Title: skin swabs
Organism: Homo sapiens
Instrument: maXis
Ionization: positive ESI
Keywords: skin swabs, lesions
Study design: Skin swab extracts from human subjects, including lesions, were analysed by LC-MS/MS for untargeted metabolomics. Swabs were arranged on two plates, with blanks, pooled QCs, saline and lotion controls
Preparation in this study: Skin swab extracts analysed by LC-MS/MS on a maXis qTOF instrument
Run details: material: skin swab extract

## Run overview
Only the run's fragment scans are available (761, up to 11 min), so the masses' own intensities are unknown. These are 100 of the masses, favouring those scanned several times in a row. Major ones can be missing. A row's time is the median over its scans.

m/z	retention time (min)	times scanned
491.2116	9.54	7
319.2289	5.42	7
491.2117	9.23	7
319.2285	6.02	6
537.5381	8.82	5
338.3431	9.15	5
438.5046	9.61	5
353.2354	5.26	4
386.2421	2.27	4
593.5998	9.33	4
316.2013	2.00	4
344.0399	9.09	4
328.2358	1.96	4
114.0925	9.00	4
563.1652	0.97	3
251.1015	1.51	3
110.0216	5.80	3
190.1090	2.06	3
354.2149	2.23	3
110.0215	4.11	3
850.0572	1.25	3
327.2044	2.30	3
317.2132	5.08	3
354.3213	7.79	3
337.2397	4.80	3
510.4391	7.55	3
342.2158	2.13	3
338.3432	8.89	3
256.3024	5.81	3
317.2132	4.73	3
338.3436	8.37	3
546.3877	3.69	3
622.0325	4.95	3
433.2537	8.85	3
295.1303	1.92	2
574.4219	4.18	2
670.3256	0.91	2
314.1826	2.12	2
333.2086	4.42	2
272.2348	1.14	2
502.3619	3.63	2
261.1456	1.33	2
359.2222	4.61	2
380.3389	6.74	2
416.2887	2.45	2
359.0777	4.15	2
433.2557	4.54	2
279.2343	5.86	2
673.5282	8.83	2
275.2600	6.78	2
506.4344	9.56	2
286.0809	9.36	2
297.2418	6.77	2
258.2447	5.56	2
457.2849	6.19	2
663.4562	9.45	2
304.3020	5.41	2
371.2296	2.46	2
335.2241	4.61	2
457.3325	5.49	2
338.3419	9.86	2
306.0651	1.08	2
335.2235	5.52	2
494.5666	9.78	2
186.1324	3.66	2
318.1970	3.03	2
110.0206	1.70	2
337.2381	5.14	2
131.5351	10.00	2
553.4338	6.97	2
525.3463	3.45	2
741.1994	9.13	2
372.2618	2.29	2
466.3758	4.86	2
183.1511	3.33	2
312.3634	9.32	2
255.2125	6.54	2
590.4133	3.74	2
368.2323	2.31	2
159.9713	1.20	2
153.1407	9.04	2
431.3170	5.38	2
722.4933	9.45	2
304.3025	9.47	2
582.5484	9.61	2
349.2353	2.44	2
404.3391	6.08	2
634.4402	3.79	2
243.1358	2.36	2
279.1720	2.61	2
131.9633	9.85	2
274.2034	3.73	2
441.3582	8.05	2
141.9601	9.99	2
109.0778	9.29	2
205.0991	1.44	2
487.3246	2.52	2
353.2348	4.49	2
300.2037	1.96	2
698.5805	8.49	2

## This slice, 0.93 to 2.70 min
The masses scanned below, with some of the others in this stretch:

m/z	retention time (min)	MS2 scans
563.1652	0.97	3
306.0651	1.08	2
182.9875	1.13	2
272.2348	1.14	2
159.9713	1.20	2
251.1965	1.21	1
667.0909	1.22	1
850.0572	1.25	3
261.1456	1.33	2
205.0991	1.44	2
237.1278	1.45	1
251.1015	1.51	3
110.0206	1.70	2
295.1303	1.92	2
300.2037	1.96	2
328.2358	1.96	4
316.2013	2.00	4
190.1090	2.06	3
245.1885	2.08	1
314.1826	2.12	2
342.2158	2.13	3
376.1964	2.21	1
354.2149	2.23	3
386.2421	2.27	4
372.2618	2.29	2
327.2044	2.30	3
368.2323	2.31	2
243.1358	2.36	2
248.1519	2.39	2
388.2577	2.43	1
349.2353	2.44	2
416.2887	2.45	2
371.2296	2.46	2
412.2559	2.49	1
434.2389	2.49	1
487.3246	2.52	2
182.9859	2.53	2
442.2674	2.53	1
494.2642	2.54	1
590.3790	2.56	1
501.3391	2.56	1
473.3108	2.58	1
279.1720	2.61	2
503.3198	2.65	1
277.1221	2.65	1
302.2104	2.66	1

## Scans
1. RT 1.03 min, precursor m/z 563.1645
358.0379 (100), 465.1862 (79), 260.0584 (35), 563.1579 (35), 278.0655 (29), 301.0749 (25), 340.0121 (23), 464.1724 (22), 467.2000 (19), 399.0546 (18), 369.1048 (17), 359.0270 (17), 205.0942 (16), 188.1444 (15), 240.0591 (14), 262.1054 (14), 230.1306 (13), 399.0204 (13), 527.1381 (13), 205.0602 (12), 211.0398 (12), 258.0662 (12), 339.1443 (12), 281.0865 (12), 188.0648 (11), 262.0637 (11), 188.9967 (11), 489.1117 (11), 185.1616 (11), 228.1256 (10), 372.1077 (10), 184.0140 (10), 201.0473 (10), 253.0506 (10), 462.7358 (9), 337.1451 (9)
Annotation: Mass differences fit H3PO4 to 465.1862. Tentative formulas, best first: C22H32N2O13P+, score 0.16. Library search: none.

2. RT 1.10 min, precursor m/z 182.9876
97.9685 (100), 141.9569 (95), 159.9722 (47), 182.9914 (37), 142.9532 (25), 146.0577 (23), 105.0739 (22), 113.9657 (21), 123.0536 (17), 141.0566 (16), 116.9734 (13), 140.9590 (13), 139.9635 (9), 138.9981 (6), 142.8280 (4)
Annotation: Likely inorganic or metal-containing ion. Confidence 0.80.

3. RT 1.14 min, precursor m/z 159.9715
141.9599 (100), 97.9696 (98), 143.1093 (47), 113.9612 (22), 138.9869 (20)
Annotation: Ion formula probably C4H2NO4S+. This scan alone may not settle the call. Confidence 0.70.
Fragment ions:
97.9696: C3NOS+ (loss of CH2O3)
141.9599: C4NO3S+ (loss of H2O)

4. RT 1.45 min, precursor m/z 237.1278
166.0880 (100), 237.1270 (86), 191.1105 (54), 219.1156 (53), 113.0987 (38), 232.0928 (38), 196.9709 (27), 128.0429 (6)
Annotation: Mass differences fit H2O to 219.1156. Tentative formulas, best first: C9H21N2O3S+, score 0.21. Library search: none.

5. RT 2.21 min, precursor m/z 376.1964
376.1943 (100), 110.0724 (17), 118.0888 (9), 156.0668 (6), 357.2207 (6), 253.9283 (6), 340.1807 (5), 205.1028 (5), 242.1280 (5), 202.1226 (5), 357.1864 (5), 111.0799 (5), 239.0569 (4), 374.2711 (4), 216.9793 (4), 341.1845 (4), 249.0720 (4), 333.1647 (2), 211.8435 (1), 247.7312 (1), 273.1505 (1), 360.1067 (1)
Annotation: Ion formula probably C15H31NNaO8+. Another ion of the same compound would help confirm this.

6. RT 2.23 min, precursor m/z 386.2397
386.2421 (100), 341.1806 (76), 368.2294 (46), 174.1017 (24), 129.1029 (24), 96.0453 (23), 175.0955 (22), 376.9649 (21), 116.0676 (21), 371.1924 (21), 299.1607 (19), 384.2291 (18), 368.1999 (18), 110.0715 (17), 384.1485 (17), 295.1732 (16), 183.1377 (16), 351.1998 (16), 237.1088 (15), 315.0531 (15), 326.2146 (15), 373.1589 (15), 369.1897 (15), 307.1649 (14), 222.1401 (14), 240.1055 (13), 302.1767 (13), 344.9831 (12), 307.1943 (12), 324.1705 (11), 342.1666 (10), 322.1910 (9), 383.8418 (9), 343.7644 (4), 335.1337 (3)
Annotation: Ion formula probably C20H33N3NaO3+. This scan alone may not settle the call. Confidence 0.67.
Fragment ions:
96.0453: C5H6NO+
110.0715: C5H8N3+
129.1029: C6H13N2O+
183.1377: C11H19O2+
299.1607: C17H24NaO3+ (loss of C3H9N3)
302.1767: C18H24NO3+
341.1806: C18H26N2NaO3+ (loss of C2H7N)
368.2294: C20H31N3NaO2+ (loss of H2O)
386.2421: C20H33N3NaO3+ precursor

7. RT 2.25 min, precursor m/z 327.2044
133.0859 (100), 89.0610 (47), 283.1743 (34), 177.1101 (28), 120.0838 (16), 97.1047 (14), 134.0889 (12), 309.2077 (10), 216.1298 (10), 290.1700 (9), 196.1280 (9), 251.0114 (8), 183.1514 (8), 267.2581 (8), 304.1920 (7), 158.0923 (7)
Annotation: [M+H]+ of C14H30O8; best candidate, uncertain: heptaethylene glycol, OCCOCCOCCOCCOCCOCCOCCO. Confidence 0.64. Likely class: Organooxygen compounds. This scan alone may not settle the call.
Fragment ions:
89.0610: C4H9O2+
133.0859: C6H13O3+
177.1101: C8H17O4+
283.1743: C12H27O7+ (loss of C2H4O)
Possible structures for C14H30O8 [M+H]+ (probability):
heptaethylene glycol, OCCOCCOCCOCCOCCOCCOCCO 0.64
something else 0.36

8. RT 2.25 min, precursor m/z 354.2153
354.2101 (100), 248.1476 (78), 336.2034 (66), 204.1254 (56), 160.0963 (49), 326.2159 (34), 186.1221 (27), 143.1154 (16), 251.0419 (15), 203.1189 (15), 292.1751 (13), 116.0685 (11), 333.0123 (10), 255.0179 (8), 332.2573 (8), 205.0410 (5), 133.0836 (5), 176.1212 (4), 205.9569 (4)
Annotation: Mass differences fit H2O to 336.2034. No confident formula. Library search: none.

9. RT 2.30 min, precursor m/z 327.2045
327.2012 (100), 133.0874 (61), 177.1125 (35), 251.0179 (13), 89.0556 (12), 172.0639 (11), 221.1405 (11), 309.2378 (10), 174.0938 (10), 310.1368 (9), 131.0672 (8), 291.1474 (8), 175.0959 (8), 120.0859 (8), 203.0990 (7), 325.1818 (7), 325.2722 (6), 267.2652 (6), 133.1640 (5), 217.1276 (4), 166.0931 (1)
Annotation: Likely heptaethylene glycol, OCCOCCOCCOCCOCCOCCOCCO (C14H30O8, [M+H]+). Confidence 0.84.
Fragment ions:
133.0874: C6H13O3+ (piece *CCOCCOCCO)
175.0959: C8H15O4+
177.1125: C8H17O4+ (piece *CCOCCOCCOCCO)
221.1405: C10H21O5+ (piece *CCOCCOCCOCCOCCO)
327.2012: C14H31O8+ precursor
Possible structures for C14H30O8 [M+H]+ (probability):
heptaethylene glycol, OCCOCCOCCOCCOCCOCCOCCO 0.84
something else 0.16

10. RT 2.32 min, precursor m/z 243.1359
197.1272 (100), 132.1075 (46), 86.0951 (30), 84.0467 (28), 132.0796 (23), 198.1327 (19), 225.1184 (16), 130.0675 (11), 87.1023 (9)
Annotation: Ion C11H19N2O4+, likely [M+H]+ of C11H18N2O4; structure open. Confidence 0.91. Likely class: Carboxylic acids and derivatives. This scan alone may not settle the call.
Fragment ions:
86.0951: C5H12N+
132.0796: C9H10N+
197.1272: C10H17N2O2+ (loss of CH2O2)
Possible structures for C11H18N2O4 [M+H]+ (probability):
Pyroglutamylleucine, CC(C)CC(NC(=O)C1CCC(=O)N1)C(=O)O 0.32
PyroglutamylIsoleucine, CCC(C)C(NC(=O)C1CCC(=O)N1)C(=O)O 0.22
2-[(5-oxopyrrolidine-2-carbonyl)amino]hexanoic acid, CCCCC(NC(=O)C1CCC(=O)N1)C(=O)O 0.20
something else 0.26

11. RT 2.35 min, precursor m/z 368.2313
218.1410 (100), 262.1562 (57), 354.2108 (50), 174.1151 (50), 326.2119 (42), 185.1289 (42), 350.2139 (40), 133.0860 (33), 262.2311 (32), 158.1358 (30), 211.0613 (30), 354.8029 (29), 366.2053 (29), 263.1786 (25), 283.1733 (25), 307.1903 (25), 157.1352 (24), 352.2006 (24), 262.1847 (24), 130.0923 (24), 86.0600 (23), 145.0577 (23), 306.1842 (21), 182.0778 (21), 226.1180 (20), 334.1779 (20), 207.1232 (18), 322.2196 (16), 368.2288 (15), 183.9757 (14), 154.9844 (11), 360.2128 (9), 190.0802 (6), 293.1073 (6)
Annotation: By mass alone: 157.1352 C8H17N2O+, 86.0600 C4H8NO+. No confident formula. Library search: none.

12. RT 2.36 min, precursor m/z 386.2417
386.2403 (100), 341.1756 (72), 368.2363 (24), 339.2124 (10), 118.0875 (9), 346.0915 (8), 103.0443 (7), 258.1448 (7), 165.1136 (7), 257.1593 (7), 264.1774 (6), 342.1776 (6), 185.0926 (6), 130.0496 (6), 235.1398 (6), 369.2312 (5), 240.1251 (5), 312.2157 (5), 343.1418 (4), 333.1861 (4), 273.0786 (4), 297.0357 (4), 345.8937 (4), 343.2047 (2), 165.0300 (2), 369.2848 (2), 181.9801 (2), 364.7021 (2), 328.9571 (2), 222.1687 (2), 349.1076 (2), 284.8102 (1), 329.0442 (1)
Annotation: Ion formula probably C20H33N3NaO3+. This scan alone may not settle the call.

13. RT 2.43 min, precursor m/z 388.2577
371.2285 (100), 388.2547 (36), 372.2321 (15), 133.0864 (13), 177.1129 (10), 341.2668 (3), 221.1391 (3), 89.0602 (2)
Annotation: Likely Octaethylene glycol, OCCOCCOCCOCCOCCOCCOCCOCCO (C16H34O9, [M+NH4]+). Confidence 0.89. Likely class: Organooxygen compounds.
Fragment ions:
133.0864: C6H13O3+ (piece *CCOCCOCCO)
177.1129: C8H17O4+ (piece *CCOCCOCCOCCO)
371.2285: C16H35O9+ (loss of NH3)
388.2547: C16H38NO9+ precursor
Possible structures for C16H34O9 [M+NH4]+ (probability):
Octaethylene glycol, OCCOCCOCCOCCOCCOCCOCCOCCO 0.89
something else 0.11

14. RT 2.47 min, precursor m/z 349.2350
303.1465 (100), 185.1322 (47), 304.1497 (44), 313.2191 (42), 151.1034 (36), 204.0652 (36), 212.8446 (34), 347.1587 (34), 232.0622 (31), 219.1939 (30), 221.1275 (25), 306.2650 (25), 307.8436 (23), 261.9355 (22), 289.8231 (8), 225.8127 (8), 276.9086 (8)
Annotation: Ion formula probably C21H33O4+. This scan alone may not settle the call. Much of the strong signal is not assigned to this ion.

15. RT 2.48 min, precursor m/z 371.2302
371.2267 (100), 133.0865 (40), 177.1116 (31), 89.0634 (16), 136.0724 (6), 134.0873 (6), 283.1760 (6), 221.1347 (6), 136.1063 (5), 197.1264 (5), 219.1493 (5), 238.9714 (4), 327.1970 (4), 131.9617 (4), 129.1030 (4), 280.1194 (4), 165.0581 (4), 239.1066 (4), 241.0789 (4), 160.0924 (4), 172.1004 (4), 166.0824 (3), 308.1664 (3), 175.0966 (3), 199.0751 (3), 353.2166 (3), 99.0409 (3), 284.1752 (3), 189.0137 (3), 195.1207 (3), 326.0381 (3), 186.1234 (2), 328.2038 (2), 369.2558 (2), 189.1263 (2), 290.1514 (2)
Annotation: Comes out with scan 13, and together they fit one molecule, C16H34O9, as [M+NH4]+ there and [M+H]+ here. The ion is then C16H35O9+.
Fragment ions:
133.0865: C6H13O3+
175.0966: C8H15O4+
177.1116: C8H17O4+
189.1263: C13H17O+
195.1207: C8H19O5+
283.1760: C12H27O7+ (loss of C4H8O2)
327.1970: C14H31O8+ (loss of C2H4O)
353.2166: C16H33O8+ (loss of H2O)

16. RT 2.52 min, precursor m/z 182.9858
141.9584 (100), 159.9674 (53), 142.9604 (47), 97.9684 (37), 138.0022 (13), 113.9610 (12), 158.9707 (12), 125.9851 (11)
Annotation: Likely inorganic or metal-containing ion. Confidence 0.80.

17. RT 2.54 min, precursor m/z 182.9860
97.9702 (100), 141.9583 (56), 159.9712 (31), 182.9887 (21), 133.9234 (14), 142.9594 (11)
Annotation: Reads as iron adduct ion (FeC5H7N2O2+). Confidence 0.70.

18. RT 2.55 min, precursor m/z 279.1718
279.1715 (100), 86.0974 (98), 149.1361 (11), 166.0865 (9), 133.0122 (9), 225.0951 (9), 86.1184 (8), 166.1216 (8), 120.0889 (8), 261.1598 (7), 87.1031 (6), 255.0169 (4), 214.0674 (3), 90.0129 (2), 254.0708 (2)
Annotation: Ion C15H23N2O3+, likely [M+H]+ of C15H22N2O3; structure open. Confidence 0.81. Likely class: Carboxylic acids and derivatives.
Fragment ions:
86.0974: C5H12N+
166.0865: C9H12NO2+
166.1216: C10H16NO+
261.1598: C15H21N2O2+ (loss of H2O)
279.1715: C15H23N2O3+ precursor
Possible structures for C15H22N2O3 [M+H]+ (probability):
H-Leu-Phe-OH, CC(C)CC(N)C(=O)NC(Cc1ccccc1)C(=O)O 0.18
tolycaine, CCN(CC)CC(=O)Nc1c(C)cccc1C(=O)OC 0.04
something else 0.78

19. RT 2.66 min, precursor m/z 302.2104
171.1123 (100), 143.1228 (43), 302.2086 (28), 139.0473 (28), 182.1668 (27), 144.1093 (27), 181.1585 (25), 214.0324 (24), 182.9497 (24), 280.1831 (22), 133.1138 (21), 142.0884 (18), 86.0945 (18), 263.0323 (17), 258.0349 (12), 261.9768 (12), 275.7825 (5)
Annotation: Ion formula probably C14H28N3O4+. This scan alone may not settle the call.

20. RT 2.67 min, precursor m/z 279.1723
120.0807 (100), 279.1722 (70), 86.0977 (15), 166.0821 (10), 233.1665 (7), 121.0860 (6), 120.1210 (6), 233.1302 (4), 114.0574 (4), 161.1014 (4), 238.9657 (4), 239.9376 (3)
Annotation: Tentatively H-Phe-Leu-OH, CC(C)CC(NC(=O)C(N)Cc1ccccc1)C(=O)O or a related isomer (C15H22N2O3, [M+H]+). Confidence 0.54. Likely class: Carboxylic acids and derivatives.
Fragment ions:
86.0977: C5H12N+
120.0807: C8H10N+
233.1302: C13H17N2O2+ (loss of C2H6O)
233.1665: C14H21N2O+ (loss of CH2O2)
279.1722: C15H23N2O3+ precursor

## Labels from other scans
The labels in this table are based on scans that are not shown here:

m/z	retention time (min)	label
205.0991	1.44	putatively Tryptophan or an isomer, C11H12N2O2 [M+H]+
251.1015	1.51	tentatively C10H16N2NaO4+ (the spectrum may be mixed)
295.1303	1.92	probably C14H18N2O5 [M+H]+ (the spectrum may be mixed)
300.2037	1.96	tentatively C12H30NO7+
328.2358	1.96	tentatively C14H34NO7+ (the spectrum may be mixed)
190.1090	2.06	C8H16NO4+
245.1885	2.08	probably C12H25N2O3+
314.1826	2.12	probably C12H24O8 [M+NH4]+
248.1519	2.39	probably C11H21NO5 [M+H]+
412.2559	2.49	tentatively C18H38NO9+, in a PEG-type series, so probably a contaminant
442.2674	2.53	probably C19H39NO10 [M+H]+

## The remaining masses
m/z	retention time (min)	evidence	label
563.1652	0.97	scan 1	unknown
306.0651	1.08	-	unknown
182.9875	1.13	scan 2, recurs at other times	probably an inorganic or metal-containing ion (perhaps background, or a peak's tail)
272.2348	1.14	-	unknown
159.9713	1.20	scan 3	tentatively C4H2NO4S+
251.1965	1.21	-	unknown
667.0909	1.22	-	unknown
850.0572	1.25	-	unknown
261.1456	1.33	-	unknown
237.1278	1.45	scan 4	unknown
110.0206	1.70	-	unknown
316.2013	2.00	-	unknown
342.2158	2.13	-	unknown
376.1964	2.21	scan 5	tentatively C15H31NNaO8+
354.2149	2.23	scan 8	unknown
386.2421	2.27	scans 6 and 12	tentatively C20H33N3NaO3+
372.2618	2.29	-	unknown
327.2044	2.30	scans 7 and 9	likely heptaethylene glycol, C14H30O8 [M+H]+, usually a lab contaminant
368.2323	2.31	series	probably an ethoxylated polymer, one of a series with steps of C2H4O
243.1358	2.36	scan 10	probably C11H18N2O4 [M+H]+
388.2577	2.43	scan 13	likely Octaethylene glycol, C16H34O9 [M+NH4]+, usually a lab contaminant
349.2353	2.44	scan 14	tentatively C21H33O4+ (the spectrum may be mixed)
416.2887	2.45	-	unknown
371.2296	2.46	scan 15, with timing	probably [M+H]+ of the molecule that gives 388.2577 (likely Octaethylene glycol), usually a lab contaminant
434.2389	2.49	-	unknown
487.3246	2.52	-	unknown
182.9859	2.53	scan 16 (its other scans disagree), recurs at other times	probably an inorganic or metal-containing ion (perhaps background, or a peak's tail)
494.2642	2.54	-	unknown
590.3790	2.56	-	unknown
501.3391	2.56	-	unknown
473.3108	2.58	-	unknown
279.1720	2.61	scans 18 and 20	tentatively H-Phe-Leu-OH or an isomer, C15H22N2O3 [M+H]+
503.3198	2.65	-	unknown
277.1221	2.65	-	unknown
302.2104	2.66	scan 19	tentatively C14H28N3O4+

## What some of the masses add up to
- At 2.43 min, 2 masses probably come from one molecule, likely Octaethylene glycol (C16H34O9), usually a lab contaminant: 388.2577 [M+NH4]+ and 371.2296 [M+H]+.